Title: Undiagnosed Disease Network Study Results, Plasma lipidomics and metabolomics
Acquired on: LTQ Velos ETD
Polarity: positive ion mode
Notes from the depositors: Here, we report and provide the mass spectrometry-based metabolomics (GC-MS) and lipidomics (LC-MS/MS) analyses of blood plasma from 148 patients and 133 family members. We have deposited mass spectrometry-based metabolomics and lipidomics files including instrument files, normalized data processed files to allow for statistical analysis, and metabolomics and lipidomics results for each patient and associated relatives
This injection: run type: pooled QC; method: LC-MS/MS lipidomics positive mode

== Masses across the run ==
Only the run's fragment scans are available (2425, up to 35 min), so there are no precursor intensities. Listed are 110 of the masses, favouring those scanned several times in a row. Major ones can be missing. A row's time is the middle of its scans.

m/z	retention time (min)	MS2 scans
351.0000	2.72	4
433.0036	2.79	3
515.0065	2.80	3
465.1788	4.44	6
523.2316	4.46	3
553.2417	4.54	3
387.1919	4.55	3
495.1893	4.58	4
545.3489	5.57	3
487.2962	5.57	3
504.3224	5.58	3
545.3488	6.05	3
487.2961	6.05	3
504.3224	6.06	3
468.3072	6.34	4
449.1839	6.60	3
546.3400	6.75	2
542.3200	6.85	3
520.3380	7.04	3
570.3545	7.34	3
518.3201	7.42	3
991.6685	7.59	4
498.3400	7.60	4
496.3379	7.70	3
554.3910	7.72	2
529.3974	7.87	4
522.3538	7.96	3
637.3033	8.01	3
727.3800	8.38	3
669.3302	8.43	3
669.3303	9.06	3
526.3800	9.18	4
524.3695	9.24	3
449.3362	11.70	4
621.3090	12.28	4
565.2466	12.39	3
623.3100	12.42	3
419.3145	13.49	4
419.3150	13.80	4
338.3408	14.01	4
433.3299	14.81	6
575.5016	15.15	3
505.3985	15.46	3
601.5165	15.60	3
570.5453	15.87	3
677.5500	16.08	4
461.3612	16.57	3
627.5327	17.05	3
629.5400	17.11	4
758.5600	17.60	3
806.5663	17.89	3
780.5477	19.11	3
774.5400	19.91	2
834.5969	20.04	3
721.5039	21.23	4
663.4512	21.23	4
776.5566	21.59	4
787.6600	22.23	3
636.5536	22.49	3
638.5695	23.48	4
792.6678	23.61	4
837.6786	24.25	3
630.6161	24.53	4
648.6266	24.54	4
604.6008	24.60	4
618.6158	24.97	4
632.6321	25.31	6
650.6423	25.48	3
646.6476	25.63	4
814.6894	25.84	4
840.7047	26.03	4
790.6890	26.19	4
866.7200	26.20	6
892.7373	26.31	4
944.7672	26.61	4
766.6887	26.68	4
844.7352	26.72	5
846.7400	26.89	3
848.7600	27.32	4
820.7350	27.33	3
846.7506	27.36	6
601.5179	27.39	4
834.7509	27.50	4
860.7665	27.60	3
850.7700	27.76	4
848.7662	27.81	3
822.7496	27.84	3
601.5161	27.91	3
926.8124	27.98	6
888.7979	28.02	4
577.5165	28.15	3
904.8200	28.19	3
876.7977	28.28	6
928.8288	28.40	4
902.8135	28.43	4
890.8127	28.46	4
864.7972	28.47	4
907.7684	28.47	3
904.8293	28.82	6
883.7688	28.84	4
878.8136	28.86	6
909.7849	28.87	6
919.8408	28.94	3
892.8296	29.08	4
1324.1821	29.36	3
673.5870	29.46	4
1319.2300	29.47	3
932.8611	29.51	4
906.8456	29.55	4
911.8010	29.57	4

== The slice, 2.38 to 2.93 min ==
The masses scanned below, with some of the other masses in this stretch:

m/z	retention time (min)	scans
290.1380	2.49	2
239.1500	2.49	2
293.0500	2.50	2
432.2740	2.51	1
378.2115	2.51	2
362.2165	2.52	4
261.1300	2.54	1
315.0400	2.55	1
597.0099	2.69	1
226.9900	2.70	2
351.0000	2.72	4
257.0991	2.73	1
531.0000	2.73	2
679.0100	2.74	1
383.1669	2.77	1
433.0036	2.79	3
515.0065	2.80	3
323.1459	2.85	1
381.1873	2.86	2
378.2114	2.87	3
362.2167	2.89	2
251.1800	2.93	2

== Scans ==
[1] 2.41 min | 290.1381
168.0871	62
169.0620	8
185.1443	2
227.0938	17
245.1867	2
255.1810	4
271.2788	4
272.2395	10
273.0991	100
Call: Ion formula probably C16H20NO4+. This scan alone may not settle the call.

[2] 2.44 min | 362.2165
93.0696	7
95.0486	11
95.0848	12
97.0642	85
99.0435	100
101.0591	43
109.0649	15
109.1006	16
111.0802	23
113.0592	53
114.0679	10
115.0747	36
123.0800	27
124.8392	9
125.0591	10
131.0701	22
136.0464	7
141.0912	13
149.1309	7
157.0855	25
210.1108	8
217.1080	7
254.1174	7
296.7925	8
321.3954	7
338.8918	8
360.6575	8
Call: Ion C17H32NO7+, likely [M+NH4]+ of C17H28O7; structure open. Confidence 0.78.
Peak formulas, by exact mass: 93.0696 C7H9+; 95.0486 C6H7O+; 95.0848 C7H11+; 97.0642 C6H9O+; 99.0435 C5H7O2+; 101.0591 C5H9O2+; 109.0649 C7H9O+; 109.1006 C8H13+; 111.0802 C7H11O+; 113.0592 C6H9O2+; 115.0747 C6H11O2+; 123.0800 C8H11O+; 125.0591 C7H9O2+; 131.0701 C6H11O3+; 141.0912 C8H13O2+; 157.0855 C8H13O3+

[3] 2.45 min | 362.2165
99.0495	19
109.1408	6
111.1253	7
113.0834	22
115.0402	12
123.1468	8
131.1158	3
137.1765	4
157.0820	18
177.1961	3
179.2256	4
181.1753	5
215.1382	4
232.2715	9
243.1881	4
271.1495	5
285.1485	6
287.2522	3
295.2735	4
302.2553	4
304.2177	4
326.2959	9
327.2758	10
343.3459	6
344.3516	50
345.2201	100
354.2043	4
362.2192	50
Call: Composition C17H32NO7+; not identified further. This scan alone may not settle the call. Some main peaks are unassigned, so the spectrum may be mixed.

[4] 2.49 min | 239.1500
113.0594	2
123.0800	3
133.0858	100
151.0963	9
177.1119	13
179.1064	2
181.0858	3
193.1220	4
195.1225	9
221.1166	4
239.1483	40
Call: Small ions: 151.0963 C6H15O4+, 133.0858 C6H13O3+. Often a marker: 133.0858 (polyethylene glycol unit); isomers are possible. No formula scored well. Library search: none.

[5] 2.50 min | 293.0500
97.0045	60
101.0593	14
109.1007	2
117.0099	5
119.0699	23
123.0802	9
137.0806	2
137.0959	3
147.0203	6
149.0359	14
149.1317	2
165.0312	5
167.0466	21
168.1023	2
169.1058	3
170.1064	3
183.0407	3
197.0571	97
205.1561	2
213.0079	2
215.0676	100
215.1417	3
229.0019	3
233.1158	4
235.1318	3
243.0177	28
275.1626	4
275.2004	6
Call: Small ions: 119.0699 C5H11O3+, 101.0593 C5H9O2+. No formula scored well. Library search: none.

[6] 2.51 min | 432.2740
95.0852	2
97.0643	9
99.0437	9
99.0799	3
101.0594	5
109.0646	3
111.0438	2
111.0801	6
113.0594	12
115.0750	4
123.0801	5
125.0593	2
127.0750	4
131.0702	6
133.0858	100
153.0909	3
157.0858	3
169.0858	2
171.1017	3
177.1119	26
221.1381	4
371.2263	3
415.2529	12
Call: Ranked ion formulas (unconfirmed): C25H38NO5+, score 0.54. If C25H38NO5+: assigned product ions: 131.0702 C6H11O3+, 127.0750 C7H11O2+, 123.0801 C8H11O+, 115.0750 C6H11O2+, 113.0594 C6H9O2+, 111.0801 C7H11O+, 101.0594 C5H9O2+, 99.0437 C5H7O2+, 97.0643 C6H9O+. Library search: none.

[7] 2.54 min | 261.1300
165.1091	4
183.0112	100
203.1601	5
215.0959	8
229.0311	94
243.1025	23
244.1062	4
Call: Ion formula probably C10H22NaO6+. Another ion of the same compound would help confirm this.

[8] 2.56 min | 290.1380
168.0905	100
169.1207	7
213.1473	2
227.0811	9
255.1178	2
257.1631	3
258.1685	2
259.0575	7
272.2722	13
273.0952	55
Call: Ion formula probably C16H20NO4+. This scan alone may not settle the call.

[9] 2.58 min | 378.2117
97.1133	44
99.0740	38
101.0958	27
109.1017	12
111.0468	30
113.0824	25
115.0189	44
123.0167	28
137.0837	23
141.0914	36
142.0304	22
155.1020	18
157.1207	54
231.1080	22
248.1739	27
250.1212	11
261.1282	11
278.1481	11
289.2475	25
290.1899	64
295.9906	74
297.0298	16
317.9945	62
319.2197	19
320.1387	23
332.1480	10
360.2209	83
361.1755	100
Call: Small ions: 141.0914 C8H13O2+, 101.0958 C6H13O+. No formula scored well. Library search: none.

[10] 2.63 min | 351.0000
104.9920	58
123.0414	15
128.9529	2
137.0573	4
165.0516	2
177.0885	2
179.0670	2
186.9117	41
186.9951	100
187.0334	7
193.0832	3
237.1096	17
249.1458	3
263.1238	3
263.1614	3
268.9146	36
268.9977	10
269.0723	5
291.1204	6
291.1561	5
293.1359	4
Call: Likely salt cluster ion: C8H12O8Na5+. This scan alone may not settle the call. Confidence 0.95.

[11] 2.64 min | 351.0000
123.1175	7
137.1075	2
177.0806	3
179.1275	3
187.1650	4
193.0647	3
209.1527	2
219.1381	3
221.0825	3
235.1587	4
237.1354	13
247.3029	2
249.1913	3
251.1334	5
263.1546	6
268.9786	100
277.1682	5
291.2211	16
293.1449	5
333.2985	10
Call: Likely salt cluster ion: C8H12O8Na5+. This scan alone may not settle the call. Confidence 0.86.

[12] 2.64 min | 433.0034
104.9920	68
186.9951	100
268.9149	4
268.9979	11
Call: Likely salt cluster ion: C10H15O10Na6+. Confidence 0.87.

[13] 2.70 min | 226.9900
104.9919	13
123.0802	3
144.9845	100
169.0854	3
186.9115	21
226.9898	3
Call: Reads as inorganic or metal-containing ion. Confidence 0.80.

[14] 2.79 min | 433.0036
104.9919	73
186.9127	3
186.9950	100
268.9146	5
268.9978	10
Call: Likely salt cluster ion: C10H15O10Na6+. Confidence 0.87.

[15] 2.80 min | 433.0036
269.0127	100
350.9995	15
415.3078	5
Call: Likely salt cluster ion: C10H15O10Na6+. This scan alone may not settle the call. Confidence 0.85.

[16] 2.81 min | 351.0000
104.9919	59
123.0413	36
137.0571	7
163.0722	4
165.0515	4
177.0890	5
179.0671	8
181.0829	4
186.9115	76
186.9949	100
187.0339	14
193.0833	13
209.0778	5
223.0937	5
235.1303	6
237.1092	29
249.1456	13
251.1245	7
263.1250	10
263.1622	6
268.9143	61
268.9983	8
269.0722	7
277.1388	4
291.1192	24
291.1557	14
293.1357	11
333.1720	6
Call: Likely salt cluster ion: C8H12O8Na5+. This scan alone may not settle the call. Confidence 0.95.

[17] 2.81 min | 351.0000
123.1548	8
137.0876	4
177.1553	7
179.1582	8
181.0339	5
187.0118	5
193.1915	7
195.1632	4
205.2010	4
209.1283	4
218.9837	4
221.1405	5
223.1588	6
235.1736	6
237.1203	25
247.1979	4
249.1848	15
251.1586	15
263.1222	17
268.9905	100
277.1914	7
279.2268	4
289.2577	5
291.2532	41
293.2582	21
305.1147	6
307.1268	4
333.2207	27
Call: Likely salt cluster ion: C8H12O8Na5+. This scan alone may not settle the call. Confidence 0.95.

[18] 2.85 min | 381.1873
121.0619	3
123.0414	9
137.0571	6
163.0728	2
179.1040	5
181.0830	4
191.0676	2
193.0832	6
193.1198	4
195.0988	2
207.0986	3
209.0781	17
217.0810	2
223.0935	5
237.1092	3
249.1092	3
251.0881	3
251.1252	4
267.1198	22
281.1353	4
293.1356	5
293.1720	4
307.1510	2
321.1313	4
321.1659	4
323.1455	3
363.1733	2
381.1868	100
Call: Ion C18H30NaO7+, likely [M+Na]+ of C18H30O7; structure open. Confidence 0.86.
Peak formulas, by exact mass: 121.0619 C6H10NaO+; 123.0414 C5H8NaO2+; 137.0571 C6H10NaO2+; 163.0728 C8H12NaO2+; 179.1040 C9H16NaO2+; 181.0830 C8H14NaO3+; 191.0676 C9H12NaO3+; 193.0832 C9H14NaO3+; 193.1198 C10H18NaO2+; 195.0988 C9H16NaO3+; 207.0986 C10H16NaO3+; 209.0781 C9H14NaO4+; 223.0935 C10H16NaO4+; 237.1092 C11H18NaO4+; 249.1092 C12H18NaO4+; 251.0881 C11H16NaO5+; 251.1252 C12H20NaO4+; 267.1198 C12H20NaO5+; 281.1353 C13H22NaO5+; 293.1356 C14H22NaO5+ (C4H8O2 lost); 293.1720 C15H26NaO4+ (C3H4O3 lost); 307.1510 C15H24NaO5+ (C3H6O2 lost); 321.1313 C15H22NaO6+ (C3H8O lost); 321.1659 C16H26NaO5+ (C2H4O2 lost); 323.1455 C15H24NaO6+ (C3H6O lost); 381.1868 C18H30NaO7+ (precursor)

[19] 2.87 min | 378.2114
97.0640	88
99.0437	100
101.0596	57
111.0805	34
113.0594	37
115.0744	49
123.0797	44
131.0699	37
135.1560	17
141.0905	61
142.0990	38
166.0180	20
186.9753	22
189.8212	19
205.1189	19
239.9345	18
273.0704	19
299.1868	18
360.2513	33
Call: Ranked ion formulas (unconfirmed): C17H32NO8+, score 0.64. If right, neutral C17H28O8, [M+NH4]+. If C17H32NO8+: assigned product ions: 141.0905 C8H13O2+, 131.0699 C6H11O3+, 123.0797 C8H11O+, 115.0744 C6H11O2+, 113.0594 C6H9O2+, 111.0805 C7H11O+, 101.0596 C5H9O2+, 99.0437 C5H7O2+, 97.0640 C6H9O+. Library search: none.

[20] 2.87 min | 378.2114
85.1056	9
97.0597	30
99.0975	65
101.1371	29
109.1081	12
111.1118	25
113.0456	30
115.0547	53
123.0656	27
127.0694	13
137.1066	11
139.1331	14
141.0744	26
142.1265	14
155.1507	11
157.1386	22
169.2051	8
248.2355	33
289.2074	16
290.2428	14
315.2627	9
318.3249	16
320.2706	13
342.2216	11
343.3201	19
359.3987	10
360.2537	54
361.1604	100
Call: Small ions: 137.1066 C8H13N2+. No formula scored well. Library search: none.

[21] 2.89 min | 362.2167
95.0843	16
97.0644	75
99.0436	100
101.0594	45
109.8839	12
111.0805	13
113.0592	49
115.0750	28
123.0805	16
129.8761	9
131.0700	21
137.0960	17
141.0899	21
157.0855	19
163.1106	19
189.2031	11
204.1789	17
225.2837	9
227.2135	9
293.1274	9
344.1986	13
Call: Ion C17H32NO7+, likely [M+NH4]+ of C17H28O7; structure open. Confidence 0.78.
Peak formulas, by exact mass: 95.0843 C7H11+; 97.0644 C6H9O+; 99.0436 C5H7O2+; 101.0594 C5H9O2+; 111.0805 C7H11O+; 113.0592 C6H9O2+; 115.0750 C6H11O2+; 123.0805 C8H11O+; 131.0700 C6H11O3+; 137.0960 C9H13O+; 141.0899 C8H13O2+; 157.0855 C8H13O3+; 163.1106 C11H15O+

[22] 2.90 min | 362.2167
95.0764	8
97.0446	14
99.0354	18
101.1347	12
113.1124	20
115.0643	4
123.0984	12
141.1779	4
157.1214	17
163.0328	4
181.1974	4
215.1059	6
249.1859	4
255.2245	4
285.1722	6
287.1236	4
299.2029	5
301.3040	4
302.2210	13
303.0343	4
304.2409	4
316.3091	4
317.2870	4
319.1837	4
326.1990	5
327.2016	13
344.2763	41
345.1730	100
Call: Composition C17H32NO7+; not identified further. This scan alone may not settle the call.

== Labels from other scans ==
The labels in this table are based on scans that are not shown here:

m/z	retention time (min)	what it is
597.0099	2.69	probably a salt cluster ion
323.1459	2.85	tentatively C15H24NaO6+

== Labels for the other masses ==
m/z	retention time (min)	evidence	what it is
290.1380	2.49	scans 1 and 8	tentatively C16H20NO4+
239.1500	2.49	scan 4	not assigned
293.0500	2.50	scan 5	not assigned
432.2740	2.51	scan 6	not assigned
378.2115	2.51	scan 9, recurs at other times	not assigned (perhaps background, or a peak's tail)
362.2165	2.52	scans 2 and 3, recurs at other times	probably C17H28O7 [M+NH4]+ (perhaps background, or a peak's tail)
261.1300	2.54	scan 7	tentatively C10H22NaO6+
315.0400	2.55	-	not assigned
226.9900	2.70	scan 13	probably an inorganic or metal-containing ion
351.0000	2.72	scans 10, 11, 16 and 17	probably a salt cluster ion
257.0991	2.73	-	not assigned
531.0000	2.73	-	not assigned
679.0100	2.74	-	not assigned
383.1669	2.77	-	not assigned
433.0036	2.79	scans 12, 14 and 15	probably a salt cluster ion
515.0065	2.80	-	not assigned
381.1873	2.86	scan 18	probably C18H30O7 [M+Na]+
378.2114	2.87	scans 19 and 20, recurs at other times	not assigned (perhaps background, or a peak's tail)
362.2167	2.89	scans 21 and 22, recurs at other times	probably C17H28O7 [M+NH4]+ (perhaps background, or a peak's tail)
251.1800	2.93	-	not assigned